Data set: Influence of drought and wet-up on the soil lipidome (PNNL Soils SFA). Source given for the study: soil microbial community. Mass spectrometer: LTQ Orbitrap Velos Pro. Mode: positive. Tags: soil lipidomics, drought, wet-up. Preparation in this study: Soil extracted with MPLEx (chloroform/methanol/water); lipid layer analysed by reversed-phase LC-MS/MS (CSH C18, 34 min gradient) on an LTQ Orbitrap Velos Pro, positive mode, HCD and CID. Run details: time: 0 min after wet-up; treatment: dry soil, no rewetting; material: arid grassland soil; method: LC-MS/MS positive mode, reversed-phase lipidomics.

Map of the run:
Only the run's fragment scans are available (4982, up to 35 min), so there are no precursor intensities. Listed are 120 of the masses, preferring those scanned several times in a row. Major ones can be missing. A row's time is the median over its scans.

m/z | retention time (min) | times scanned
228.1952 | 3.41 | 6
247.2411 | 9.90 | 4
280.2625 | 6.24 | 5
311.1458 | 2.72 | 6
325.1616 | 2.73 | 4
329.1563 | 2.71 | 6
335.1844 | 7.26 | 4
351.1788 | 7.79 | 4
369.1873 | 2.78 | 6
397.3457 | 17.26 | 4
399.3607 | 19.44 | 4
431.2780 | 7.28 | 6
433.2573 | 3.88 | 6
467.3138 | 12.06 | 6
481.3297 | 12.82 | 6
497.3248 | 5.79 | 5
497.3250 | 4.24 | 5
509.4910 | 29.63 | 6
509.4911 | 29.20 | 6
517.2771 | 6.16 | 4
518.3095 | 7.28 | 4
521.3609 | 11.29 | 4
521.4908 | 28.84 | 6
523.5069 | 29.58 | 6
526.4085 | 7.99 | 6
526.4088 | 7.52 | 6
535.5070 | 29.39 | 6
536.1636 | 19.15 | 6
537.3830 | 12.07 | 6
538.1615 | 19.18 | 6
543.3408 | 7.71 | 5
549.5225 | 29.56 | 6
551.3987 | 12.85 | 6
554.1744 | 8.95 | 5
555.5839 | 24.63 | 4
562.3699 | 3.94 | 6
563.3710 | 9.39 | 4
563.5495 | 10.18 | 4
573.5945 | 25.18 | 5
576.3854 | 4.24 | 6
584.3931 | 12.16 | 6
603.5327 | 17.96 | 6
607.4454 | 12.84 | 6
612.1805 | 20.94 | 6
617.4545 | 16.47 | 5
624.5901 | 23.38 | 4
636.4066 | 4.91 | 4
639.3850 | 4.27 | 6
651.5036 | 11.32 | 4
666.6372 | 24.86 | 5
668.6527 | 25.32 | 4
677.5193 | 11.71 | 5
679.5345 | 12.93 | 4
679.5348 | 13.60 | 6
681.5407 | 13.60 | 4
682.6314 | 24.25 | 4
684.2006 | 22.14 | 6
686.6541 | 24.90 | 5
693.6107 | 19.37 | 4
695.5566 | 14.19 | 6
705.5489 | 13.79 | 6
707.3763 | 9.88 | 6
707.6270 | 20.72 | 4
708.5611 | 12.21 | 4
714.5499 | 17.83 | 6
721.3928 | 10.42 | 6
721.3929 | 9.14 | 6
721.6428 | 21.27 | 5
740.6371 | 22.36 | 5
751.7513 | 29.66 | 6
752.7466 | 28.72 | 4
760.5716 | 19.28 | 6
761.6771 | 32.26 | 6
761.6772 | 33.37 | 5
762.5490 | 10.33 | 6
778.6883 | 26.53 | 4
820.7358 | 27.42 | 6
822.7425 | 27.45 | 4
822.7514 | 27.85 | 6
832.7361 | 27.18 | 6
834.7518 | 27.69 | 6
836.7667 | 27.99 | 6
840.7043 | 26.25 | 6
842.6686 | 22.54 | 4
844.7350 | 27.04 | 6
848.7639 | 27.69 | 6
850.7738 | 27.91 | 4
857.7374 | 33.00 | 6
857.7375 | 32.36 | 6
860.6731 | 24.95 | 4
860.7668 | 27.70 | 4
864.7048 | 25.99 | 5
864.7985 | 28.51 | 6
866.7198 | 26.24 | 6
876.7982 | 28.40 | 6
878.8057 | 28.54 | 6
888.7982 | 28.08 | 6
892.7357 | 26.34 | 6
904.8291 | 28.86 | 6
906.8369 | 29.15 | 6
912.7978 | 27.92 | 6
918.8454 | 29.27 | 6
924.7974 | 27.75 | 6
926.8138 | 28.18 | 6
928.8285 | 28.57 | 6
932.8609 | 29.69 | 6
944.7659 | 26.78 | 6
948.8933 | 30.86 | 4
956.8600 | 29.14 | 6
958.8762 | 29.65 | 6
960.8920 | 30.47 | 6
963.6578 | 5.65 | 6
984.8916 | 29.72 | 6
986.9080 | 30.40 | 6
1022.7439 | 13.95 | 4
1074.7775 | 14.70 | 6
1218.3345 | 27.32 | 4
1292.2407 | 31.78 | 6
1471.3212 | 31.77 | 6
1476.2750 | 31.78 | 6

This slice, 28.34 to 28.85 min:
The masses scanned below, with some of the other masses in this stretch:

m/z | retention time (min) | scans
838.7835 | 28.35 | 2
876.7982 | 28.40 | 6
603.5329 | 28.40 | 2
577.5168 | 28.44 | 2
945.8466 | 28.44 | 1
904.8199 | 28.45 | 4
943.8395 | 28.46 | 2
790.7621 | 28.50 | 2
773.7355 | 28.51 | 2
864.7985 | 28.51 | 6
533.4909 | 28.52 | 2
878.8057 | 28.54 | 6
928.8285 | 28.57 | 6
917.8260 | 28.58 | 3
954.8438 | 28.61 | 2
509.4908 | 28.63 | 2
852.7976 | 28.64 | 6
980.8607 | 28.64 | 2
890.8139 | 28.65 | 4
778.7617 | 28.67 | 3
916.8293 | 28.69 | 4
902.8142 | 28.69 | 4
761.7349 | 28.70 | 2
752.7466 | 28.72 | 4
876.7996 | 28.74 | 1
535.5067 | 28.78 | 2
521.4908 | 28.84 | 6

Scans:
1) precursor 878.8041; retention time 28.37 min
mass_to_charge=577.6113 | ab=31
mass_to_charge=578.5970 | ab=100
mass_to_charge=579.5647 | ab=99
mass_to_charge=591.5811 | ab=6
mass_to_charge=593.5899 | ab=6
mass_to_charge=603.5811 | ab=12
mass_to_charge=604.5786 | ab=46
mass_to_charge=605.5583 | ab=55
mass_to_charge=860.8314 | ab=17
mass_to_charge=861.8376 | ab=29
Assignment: Composition C55H106NO6+; not identified further. The selected precursor is its M+2 isotope peak.

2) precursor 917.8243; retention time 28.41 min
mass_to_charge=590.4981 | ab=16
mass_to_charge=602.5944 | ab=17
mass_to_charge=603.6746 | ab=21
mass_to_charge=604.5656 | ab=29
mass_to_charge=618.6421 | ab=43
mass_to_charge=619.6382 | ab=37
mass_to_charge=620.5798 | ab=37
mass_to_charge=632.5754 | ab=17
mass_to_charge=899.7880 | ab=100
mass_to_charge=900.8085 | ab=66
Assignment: Ion formula probably C57H109N2O6+. This ion alone may not settle the call. Confidence 0.89.
Annotated peaks: 590.4981: C36H66N2O4+•; 604.5656: C39H74NO3+; 619.6382: C42H83O2+; 899.7880: C57H105NO6+•

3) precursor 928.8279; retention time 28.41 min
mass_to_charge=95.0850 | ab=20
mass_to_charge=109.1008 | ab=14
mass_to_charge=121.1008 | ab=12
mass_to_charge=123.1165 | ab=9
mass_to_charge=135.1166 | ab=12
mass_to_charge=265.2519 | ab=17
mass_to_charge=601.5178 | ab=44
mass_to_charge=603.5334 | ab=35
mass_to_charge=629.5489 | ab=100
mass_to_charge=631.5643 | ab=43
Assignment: triacylglycerol; TG 56:4; C59H106O6; [M+NH4]+. Sum composition; the individual chains are not resolved.
Annotated peaks: 95.0850: C7H11+; 109.1008: C8H13+; 121.1008: C9H13+; 123.1165: C9H15+; 135.1166: C10H15+; 265.2519: C18H33O+; 601.5178: C39H69O4+; 603.5334: C39H71O4+; 629.5489: C41H73O4+; 631.5643: C41H75O4+

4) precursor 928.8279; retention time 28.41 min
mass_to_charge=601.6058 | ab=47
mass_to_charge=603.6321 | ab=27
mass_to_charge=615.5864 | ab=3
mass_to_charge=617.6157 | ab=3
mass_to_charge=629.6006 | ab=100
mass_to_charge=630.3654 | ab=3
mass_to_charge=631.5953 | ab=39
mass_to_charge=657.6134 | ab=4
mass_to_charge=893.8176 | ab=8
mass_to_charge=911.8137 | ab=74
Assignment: Ion formula probably C59H110NO6+.

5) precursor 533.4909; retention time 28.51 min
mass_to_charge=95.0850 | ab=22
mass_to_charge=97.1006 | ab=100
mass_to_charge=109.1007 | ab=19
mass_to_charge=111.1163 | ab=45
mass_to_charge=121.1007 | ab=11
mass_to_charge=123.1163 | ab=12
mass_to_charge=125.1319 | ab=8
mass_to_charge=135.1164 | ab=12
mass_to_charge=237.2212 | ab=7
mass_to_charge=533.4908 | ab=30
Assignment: Ion formula probably C35H65O3+. Confidence 0.71.
Annotated peaks: 95.0850: C7H11+; 97.1006: C7H13+; 109.1007: C8H13+; 111.1163: C8H15+; 121.1007: C9H13+; 123.1163: C9H15+; 125.1319: C9H17+; 135.1164: C10H15+; 237.2212: C16H29O+; 533.4908: precursor

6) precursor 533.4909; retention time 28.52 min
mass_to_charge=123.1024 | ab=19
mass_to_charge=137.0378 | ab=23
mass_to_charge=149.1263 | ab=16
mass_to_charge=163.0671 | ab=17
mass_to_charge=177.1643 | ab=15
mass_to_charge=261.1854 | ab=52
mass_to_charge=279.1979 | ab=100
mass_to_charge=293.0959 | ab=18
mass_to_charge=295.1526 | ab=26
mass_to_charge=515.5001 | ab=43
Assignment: Ion formula probably C35H65O3+. This scan alone may not settle the call.

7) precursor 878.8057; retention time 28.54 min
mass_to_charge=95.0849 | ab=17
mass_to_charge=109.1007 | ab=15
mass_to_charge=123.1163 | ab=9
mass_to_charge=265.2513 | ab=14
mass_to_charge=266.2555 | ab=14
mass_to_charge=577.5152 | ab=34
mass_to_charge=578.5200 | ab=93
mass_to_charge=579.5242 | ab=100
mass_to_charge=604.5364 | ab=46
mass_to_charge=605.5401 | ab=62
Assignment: Ion formula probably C55H106NO6+. The selected precursor is its M+2 isotope peak.

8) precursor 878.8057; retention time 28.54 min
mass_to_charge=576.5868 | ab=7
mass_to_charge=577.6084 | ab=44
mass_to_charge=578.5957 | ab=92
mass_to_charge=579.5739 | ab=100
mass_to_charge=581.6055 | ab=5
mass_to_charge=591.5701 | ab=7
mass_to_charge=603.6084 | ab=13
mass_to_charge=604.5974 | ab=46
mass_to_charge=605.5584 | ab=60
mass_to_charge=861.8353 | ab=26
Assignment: Ion formula probably C55H106NO6+. The selected precursor is its M+2 isotope peak.

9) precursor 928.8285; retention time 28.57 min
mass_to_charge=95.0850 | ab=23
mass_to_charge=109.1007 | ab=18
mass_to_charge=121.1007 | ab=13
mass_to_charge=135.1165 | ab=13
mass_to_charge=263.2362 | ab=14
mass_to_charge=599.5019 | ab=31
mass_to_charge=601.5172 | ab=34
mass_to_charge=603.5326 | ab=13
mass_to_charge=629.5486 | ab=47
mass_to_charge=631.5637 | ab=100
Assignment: [M+NH4]+ of TG 56:4, C59H106O6 (rule-based lipid annotation). Sum composition; the individual chains are not resolved.
Annotated peaks: 95.0850: C7H11+; 109.1007: C8H13+; 121.1007: C9H13+; 135.1165: C10H15+; 263.2362: C18H31O+; 599.5019: C39H67O4+; 601.5172: C39H69O4+; 603.5326: C39H71O4+; 629.5486: C41H73O4+; 631.5637: C41H75O4+

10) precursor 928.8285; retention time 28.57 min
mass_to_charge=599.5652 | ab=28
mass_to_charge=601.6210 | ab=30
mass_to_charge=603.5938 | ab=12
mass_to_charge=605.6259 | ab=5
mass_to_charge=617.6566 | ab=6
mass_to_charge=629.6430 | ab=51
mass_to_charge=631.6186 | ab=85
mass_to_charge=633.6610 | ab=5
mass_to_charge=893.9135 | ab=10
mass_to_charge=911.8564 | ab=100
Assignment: Composition C59H110NO6+; not identified further. This scan alone may not settle the call.

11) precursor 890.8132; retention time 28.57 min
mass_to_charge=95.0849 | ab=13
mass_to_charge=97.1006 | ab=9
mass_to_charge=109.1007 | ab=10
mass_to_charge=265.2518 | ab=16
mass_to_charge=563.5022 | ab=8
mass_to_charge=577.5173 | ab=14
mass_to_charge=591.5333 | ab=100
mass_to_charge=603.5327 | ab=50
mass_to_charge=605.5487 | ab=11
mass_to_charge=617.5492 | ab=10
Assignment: Level 3: TG 53:2 | C56H104O6 | [M+NH4]+. Sum composition; the individual chains are not resolved.
Annotated peaks: 95.0849: C7H11+; 97.1006: C7H13+; 109.1007: C8H13+; 265.2518: C18H33O+; 563.5022: C36H67O4+; 577.5173: C37H69O4+; 591.5333: C38H71O4+; 603.5327: C39H71O4+; 605.5487: C39H73O4+; 617.5492: C40H73O4+

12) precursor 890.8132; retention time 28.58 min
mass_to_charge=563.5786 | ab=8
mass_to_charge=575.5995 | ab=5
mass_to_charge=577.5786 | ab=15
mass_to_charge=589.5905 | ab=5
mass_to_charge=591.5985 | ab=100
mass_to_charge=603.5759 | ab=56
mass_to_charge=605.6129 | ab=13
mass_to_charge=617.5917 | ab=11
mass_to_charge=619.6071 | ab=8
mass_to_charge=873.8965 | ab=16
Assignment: Ion formula probably C56H108NO6+. This scan alone may not settle the call.

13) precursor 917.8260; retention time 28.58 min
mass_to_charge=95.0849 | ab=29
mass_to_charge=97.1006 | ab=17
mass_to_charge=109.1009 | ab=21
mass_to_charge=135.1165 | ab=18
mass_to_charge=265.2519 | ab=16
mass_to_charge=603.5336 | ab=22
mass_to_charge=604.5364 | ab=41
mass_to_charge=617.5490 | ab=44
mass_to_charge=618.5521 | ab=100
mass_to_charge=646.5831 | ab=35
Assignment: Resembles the [M+NH4]+ spectrum of TG 55:3 (m/z 916.8328); the precursor differs by +N -CH. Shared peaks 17, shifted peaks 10. Formula C57H105NO6, [M+NH4]+. The formula is firmer than the structure.
Annotated peaks: 95.0849: C7H11+; 97.1006: C7H13+; 109.1009: C8H13+; 135.1165: C10H15+; 265.2519: C18H33O+; 603.5336: C39H71O4+; 617.5490: C40H73O4+

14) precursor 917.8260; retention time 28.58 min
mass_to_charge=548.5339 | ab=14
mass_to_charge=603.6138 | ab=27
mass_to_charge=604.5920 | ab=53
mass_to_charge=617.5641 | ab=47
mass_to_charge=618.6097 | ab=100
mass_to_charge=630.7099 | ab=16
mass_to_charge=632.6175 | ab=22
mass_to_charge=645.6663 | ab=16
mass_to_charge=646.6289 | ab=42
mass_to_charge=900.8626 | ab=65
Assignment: Ion formula probably C57H109N2O6+. This ion alone may not settle the call.

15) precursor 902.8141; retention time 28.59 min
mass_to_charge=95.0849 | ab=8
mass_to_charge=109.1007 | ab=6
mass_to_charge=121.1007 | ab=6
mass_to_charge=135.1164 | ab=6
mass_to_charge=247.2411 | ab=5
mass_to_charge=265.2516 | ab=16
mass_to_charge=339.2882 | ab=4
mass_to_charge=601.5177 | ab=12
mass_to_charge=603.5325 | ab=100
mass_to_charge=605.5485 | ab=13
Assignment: Level 3: TG 54:3 | C57H104O6 | [M+NH4]+. Only the total of carbons and double bonds is known.
Annotated peaks: 95.0849: C7H11+; 109.1007: C8H13+; 121.1007: C9H13+; 135.1164: C10H15+; 247.2411: C18H31+; 265.2516: C18H33O+; 339.2882: C21H39O3+; 601.5177: C39H69O4+; 603.5325: C39H71O4+; 605.5485: C39H73O4+

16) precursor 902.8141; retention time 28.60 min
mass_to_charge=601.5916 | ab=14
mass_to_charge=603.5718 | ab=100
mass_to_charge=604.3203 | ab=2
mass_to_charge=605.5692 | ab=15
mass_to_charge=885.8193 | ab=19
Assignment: Ion formula probably C57H108NO6+.

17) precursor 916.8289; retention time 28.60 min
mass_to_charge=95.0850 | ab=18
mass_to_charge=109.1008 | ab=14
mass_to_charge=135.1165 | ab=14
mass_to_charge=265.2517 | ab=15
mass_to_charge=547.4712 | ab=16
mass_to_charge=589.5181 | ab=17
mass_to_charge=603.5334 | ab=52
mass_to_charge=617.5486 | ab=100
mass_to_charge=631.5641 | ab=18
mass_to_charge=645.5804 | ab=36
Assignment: [M+NH4]+ of TG 55:3, C58H106O6 (rule-based lipid annotation). Only the total of carbons and double bonds is known.
Annotated peaks: 95.0850: C7H11+; 109.1008: C8H13+; 135.1165: C10H15+; 265.2517: C18H33O+; 547.4712: C35H63O4+; 589.5181: C38H69O4+; 603.5334: C39H71O4+; 617.5486: C40H73O4+; 631.5641: C41H75O4+; 645.5804: C42H77O4+

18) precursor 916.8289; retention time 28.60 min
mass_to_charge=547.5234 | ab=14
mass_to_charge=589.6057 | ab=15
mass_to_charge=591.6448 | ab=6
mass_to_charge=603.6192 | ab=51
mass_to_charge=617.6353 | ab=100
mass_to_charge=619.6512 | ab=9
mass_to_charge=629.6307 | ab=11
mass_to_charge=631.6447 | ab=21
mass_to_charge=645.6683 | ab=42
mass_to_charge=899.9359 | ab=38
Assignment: Composition C58H110NO6+; not identified further. This scan alone may not settle the call.

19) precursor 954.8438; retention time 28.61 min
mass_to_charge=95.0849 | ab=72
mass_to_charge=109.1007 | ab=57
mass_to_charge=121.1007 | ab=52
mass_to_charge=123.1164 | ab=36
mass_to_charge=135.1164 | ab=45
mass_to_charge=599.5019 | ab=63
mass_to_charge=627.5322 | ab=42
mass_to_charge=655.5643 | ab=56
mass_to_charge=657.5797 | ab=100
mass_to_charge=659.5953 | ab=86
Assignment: Composition C61H112NO6+; not identified further. Confidence 1.00. Class: Glycerolipids.
Annotated peaks: 95.0849: C7H11+; 109.1007: C8H13+; 121.1007: C9H13+; 123.1164: C9H15+; 135.1164: C10H15+; 599.5019: C39H67O4+; 627.5322: C41H71O4+; 655.5643: C43H75O4+; 657.5797: C43H77O4+; 659.5953: C43H79O4+

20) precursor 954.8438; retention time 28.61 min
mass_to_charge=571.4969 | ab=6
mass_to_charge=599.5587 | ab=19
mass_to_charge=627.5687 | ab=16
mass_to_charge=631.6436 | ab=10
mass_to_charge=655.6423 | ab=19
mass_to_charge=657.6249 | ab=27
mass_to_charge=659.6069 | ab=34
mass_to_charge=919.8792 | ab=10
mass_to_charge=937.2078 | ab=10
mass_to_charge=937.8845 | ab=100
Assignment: Ion formula probably C61H112NO6+.

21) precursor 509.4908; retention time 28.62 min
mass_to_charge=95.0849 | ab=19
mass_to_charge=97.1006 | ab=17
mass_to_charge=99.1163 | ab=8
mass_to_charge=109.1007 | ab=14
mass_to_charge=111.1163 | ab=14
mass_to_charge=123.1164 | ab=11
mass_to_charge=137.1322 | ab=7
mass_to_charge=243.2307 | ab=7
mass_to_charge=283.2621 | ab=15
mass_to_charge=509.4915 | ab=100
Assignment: Ion formula probably C33H65O3+. Confidence 0.66.
Annotated peaks: 95.0849: C7H11+; 97.1006: C7H13+; 99.1163: C7H15+; 109.1007: C8H13+; 111.1163: C8H15+; 123.1164: C9H15+; 137.1322: C10H17+; 243.2307: C15H31O2+; 283.2621: C18H35O2+; 509.4915: precursor

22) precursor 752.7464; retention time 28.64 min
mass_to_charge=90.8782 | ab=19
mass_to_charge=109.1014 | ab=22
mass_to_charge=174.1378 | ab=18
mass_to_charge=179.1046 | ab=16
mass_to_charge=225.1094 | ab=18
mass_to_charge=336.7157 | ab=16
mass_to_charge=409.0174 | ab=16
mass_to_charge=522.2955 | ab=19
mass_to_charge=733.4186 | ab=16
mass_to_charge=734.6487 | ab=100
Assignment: Ion formula probably C48H98NO4+.

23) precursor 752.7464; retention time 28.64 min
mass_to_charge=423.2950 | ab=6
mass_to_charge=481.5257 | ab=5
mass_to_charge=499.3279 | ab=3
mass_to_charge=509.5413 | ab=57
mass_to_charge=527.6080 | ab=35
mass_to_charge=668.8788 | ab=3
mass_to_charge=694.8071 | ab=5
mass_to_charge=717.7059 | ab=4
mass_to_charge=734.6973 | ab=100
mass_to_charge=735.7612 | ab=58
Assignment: Ion formula probably C48H98NO4+. This scan alone may not settle the call.

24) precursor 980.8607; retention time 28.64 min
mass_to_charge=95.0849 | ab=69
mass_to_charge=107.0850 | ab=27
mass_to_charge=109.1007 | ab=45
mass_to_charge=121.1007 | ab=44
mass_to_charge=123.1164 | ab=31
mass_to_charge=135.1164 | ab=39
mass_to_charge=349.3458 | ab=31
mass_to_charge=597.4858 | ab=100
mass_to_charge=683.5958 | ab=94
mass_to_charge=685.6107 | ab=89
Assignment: Lipid: TG 60:6 (C63H110O6, [M+NH4]+).
Annotated peaks: 95.0849: C7H11+; 107.0850: C8H11+; 109.1007: C8H13+; 121.1007: C9H13+; 123.1164: C9H15+; 135.1164: C10H15+; 349.3458: C24H45O+; 597.4858: C39H65O4+; 683.5958: C45H79O4+; 685.6107: C45H81O4+

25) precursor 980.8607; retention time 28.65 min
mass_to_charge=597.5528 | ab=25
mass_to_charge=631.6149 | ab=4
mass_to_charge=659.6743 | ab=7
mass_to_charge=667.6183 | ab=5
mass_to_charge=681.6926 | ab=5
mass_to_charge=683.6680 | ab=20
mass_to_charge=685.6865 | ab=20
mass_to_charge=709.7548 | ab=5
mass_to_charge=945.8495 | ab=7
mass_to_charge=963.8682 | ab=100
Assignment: Ion formula probably C63H114NO6+.

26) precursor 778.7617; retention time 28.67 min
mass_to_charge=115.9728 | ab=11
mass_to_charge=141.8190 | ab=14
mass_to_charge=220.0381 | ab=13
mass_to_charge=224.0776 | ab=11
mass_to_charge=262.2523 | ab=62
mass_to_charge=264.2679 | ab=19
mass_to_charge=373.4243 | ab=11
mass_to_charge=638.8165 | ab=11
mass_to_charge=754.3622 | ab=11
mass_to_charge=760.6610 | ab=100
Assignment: Ion formula probably C50H100NO4+. This scan alone may not settle the call.

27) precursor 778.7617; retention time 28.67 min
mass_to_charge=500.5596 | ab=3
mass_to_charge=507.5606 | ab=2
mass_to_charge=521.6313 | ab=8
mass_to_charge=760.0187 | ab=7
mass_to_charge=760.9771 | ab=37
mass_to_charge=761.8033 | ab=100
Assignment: Ion formula probably C50H100NO4+. This scan alone may not settle the call. Some main peaks are unassigned, so the spectrum may be mixed.

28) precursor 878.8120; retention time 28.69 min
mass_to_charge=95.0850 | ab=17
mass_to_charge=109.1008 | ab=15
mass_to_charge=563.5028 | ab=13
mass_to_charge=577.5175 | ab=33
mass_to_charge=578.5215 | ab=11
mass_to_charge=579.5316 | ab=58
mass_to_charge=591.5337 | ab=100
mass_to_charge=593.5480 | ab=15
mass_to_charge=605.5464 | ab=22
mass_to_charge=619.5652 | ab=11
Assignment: Level 3: TG 52:1 | C55H104O6 | [M+NH4]+.
Annotated peaks: 95.0850: C7H11+; 109.1008: C8H13+; 563.5028: C36H67O4+; 577.5175: C37H69O4+; 579.5316: C37H71O4+; 591.5337: C38H71O4+; 593.5480: C38H73O4+; 605.5464: C39H73O4+; 619.5652: C40H75O4+

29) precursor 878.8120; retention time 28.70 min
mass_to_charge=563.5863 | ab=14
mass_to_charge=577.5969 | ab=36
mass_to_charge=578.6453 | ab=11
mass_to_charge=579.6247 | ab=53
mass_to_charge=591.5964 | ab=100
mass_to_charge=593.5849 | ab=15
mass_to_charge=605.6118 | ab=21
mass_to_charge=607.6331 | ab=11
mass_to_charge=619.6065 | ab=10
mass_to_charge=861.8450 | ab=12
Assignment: Ion formula probably C55H108NO6+. This scan alone may not settle the call.

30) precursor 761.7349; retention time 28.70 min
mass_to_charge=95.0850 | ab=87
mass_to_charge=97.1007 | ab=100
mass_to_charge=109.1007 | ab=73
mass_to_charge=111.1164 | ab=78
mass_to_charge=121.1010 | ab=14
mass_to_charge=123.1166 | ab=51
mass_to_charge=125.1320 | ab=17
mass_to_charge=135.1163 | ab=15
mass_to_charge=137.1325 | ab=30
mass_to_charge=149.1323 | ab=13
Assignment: Ion formula probably C50H97O4+.
Annotated peaks: 95.0850: C7H11+; 97.1007: C7H13+; 109.1007: C8H13+; 111.1164: C8H15+; 121.1010: C9H13+; 123.1166: C9H15+; 125.1320: C9H17+; 135.1163: C10H15+; 137.1325: C10H17+; 149.1323: C11H17+

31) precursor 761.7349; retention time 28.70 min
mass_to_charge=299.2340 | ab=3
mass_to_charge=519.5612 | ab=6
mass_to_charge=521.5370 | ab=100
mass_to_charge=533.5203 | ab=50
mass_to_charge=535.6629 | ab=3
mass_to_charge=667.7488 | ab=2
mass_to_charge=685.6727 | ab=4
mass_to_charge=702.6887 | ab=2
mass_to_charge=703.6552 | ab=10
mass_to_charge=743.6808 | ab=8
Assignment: Ion formula probably C50H97O4+. This scan alone may not settle the call. Some main peaks are unassigned, so the spectrum may be mixed.

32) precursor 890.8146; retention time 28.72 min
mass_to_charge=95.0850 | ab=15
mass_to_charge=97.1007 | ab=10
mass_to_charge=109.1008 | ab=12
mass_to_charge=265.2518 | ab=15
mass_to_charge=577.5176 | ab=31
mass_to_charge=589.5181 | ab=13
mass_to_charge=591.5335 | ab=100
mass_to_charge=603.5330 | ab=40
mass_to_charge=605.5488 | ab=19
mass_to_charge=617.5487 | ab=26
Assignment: Level 3: TG 53:2 | C56H104O6 | [M+NH4]+. Only the total of carbons and double bonds is known.
Annotated peaks: 95.0850: C7H11+; 97.1007: C7H13+; 109.1008: C8H13+; 265.2518: C18H33O+; 577.5176: C37H69O4+; 589.5181: C38H69O4+; 591.5335: C38H71O4+; 603.5330: C39H71O4+; 605.5488: C39H73O4+; 617.5487: C40H73O4+

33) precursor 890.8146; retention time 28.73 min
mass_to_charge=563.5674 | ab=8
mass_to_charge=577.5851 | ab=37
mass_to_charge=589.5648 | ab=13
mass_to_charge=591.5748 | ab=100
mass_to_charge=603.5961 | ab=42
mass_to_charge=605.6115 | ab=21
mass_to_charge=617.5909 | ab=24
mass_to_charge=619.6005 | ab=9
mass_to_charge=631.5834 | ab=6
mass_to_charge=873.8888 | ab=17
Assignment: Ion formula probably C56H108NO6+. This scan alone may not settle the call.

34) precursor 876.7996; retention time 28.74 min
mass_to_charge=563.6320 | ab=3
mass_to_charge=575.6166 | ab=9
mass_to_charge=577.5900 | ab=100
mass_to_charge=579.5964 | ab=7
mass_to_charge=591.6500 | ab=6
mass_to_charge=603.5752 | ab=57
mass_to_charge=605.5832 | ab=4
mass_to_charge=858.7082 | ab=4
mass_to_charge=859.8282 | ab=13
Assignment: Ion C55H106NO6+, likely [M+NH4]+ of C55H102O6; structure open. This scan alone may not settle the call. Confidence 0.76.
Annotated peaks: 577.5900: C39H77O2+; 605.5832: C40H77O3+

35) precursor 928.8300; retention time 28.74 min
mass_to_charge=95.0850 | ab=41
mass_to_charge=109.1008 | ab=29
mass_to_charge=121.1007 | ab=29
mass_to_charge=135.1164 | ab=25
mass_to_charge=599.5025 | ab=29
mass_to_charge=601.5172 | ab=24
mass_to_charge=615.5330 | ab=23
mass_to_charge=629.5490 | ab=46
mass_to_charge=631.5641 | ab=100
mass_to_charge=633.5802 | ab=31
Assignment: Level 3: TG 56:4 | C59H106O6 | [M+NH4]+. Sum composition; the individual chains are not resolved.
Annotated peaks: 95.0850: C7H11+; 109.1008: C8H13+; 121.1007: C9H13+; 135.1164: C10H15+; 599.5025: C39H67O4+; 601.5172: C39H69O4+; 615.5330: C40H71O4+; 629.5490: C41H73O4+; 631.5641: C41H75O4+; 633.5802: C41H77O4+

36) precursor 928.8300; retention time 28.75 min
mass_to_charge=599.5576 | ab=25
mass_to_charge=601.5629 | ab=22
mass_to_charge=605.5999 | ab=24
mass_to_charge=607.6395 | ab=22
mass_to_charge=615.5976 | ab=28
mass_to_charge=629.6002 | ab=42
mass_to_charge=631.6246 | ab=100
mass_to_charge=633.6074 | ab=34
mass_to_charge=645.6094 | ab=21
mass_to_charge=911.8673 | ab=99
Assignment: Composition C59H110NO6+; not identified further.

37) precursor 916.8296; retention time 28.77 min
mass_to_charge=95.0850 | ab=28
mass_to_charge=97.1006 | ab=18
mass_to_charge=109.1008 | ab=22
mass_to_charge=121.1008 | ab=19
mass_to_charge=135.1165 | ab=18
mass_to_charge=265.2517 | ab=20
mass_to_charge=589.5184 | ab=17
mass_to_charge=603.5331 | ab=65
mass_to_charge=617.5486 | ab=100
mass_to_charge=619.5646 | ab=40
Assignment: triacylglycerol; TG 55:3; C58H106O6; [M+NH4]+.
Annotated peaks: 95.0850: C7H11+; 97.1006: C7H13+; 109.1008: C8H13+; 121.1008: C9H13+; 135.1165: C10H15+; 265.2517: C18H33O+; 589.5184: C38H69O4+; 603.5331: C39H71O4+; 617.5486: C40H73O4+; 619.5646: C40H75O4+

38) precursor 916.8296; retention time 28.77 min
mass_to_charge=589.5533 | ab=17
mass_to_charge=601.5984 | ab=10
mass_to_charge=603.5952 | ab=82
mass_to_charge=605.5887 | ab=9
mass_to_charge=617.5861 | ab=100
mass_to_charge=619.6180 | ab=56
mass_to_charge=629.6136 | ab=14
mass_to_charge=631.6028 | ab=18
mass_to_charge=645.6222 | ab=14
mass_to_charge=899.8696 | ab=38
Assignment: Composition C58H110NO6+; not identified further. Confidence 0.95. Class: Glycerolipids.
Annotated peaks: 589.5533: C39H73O3+; 617.5861: C41H77O3+; 631.6028: C42H79O3+

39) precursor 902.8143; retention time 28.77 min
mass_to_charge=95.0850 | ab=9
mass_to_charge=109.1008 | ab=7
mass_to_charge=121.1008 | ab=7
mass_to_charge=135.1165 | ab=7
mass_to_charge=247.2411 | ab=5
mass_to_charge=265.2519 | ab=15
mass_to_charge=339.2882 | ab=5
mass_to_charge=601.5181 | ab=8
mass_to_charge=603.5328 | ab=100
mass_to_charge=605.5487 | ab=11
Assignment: Level 3: TG 54:3 | C57H104O6 | [M+NH4]+.
Annotated peaks: 95.0850: C7H11+; 109.1008: C8H13+; 121.1008: C9H13+; 135.1165: C10H15+; 247.2411: C18H31+; 265.2519: C18H33O+; 339.2882: C21H39O3+; 601.5181: C39H69O4+; 603.5328: C39H71O4+; 605.5487: C39H73O4+

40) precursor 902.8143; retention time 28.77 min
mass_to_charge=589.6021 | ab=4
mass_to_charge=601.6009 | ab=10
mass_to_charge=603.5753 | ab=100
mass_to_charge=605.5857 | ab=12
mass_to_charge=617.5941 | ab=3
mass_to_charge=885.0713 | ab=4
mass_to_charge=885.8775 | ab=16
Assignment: Ion formula probably C57H108NO6+. This scan alone may not settle the call.

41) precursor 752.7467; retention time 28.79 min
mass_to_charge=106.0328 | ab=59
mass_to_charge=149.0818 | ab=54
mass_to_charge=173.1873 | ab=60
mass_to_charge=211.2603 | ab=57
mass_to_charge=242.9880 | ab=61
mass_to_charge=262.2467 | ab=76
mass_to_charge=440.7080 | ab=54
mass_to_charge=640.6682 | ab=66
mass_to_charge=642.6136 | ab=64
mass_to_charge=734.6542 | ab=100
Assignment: Ion formula probably C48H98NO4+. This scan alone may not settle the call.

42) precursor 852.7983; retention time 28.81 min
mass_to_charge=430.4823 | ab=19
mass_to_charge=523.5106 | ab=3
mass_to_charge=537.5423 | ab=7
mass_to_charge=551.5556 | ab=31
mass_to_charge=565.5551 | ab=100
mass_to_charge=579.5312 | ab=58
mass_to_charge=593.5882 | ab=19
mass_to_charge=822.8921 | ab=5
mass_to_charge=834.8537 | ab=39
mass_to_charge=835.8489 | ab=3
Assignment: Ion C53H106NO6+, likely [M+NH4]+ of C53H102O6; structure open. Confidence 0.96.
Annotated peaks: 565.5551: C37H73O3+; 579.5312: C37H71O4+

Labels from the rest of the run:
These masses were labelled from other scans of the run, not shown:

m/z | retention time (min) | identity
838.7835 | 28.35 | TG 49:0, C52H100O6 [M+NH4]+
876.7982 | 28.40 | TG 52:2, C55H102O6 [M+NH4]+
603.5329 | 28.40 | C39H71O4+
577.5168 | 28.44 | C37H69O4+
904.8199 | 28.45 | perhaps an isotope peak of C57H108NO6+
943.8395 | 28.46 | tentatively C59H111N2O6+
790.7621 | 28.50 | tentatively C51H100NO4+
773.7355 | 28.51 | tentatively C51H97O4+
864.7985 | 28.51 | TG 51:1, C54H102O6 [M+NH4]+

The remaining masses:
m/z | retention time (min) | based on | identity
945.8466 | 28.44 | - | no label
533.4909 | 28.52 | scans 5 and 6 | tentatively C35H65O3+
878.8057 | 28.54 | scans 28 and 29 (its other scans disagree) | TG 52:1, C55H104O6 [M+NH4]+
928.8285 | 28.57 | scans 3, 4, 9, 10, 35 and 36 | TG 56:4, C59H106O6 [M+NH4]+
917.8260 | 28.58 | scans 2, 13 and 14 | probably C57H105NO6 [M+NH4]+
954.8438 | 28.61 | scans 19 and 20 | C61H112NO6+
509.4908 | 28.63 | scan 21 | tentatively C33H65O3+
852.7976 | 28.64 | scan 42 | probably C53H102O6 [M+NH4]+
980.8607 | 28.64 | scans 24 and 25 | TG 60:6, C63H110O6 [M+NH4]+
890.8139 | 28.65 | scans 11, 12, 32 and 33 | TG 53:2, C56H104O6 [M+NH4]+
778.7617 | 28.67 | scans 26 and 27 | tentatively C50H100NO4+
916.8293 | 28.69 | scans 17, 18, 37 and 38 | TG 55:3, C58H106O6 [M+NH4]+
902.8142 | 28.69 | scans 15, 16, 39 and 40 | TG 54:3, C57H104O6 [M+NH4]+
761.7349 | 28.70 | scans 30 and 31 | tentatively C50H97O4+
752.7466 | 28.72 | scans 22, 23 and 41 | tentatively C48H98NO4+
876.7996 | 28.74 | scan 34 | probably C55H102O6 [M+NH4]+
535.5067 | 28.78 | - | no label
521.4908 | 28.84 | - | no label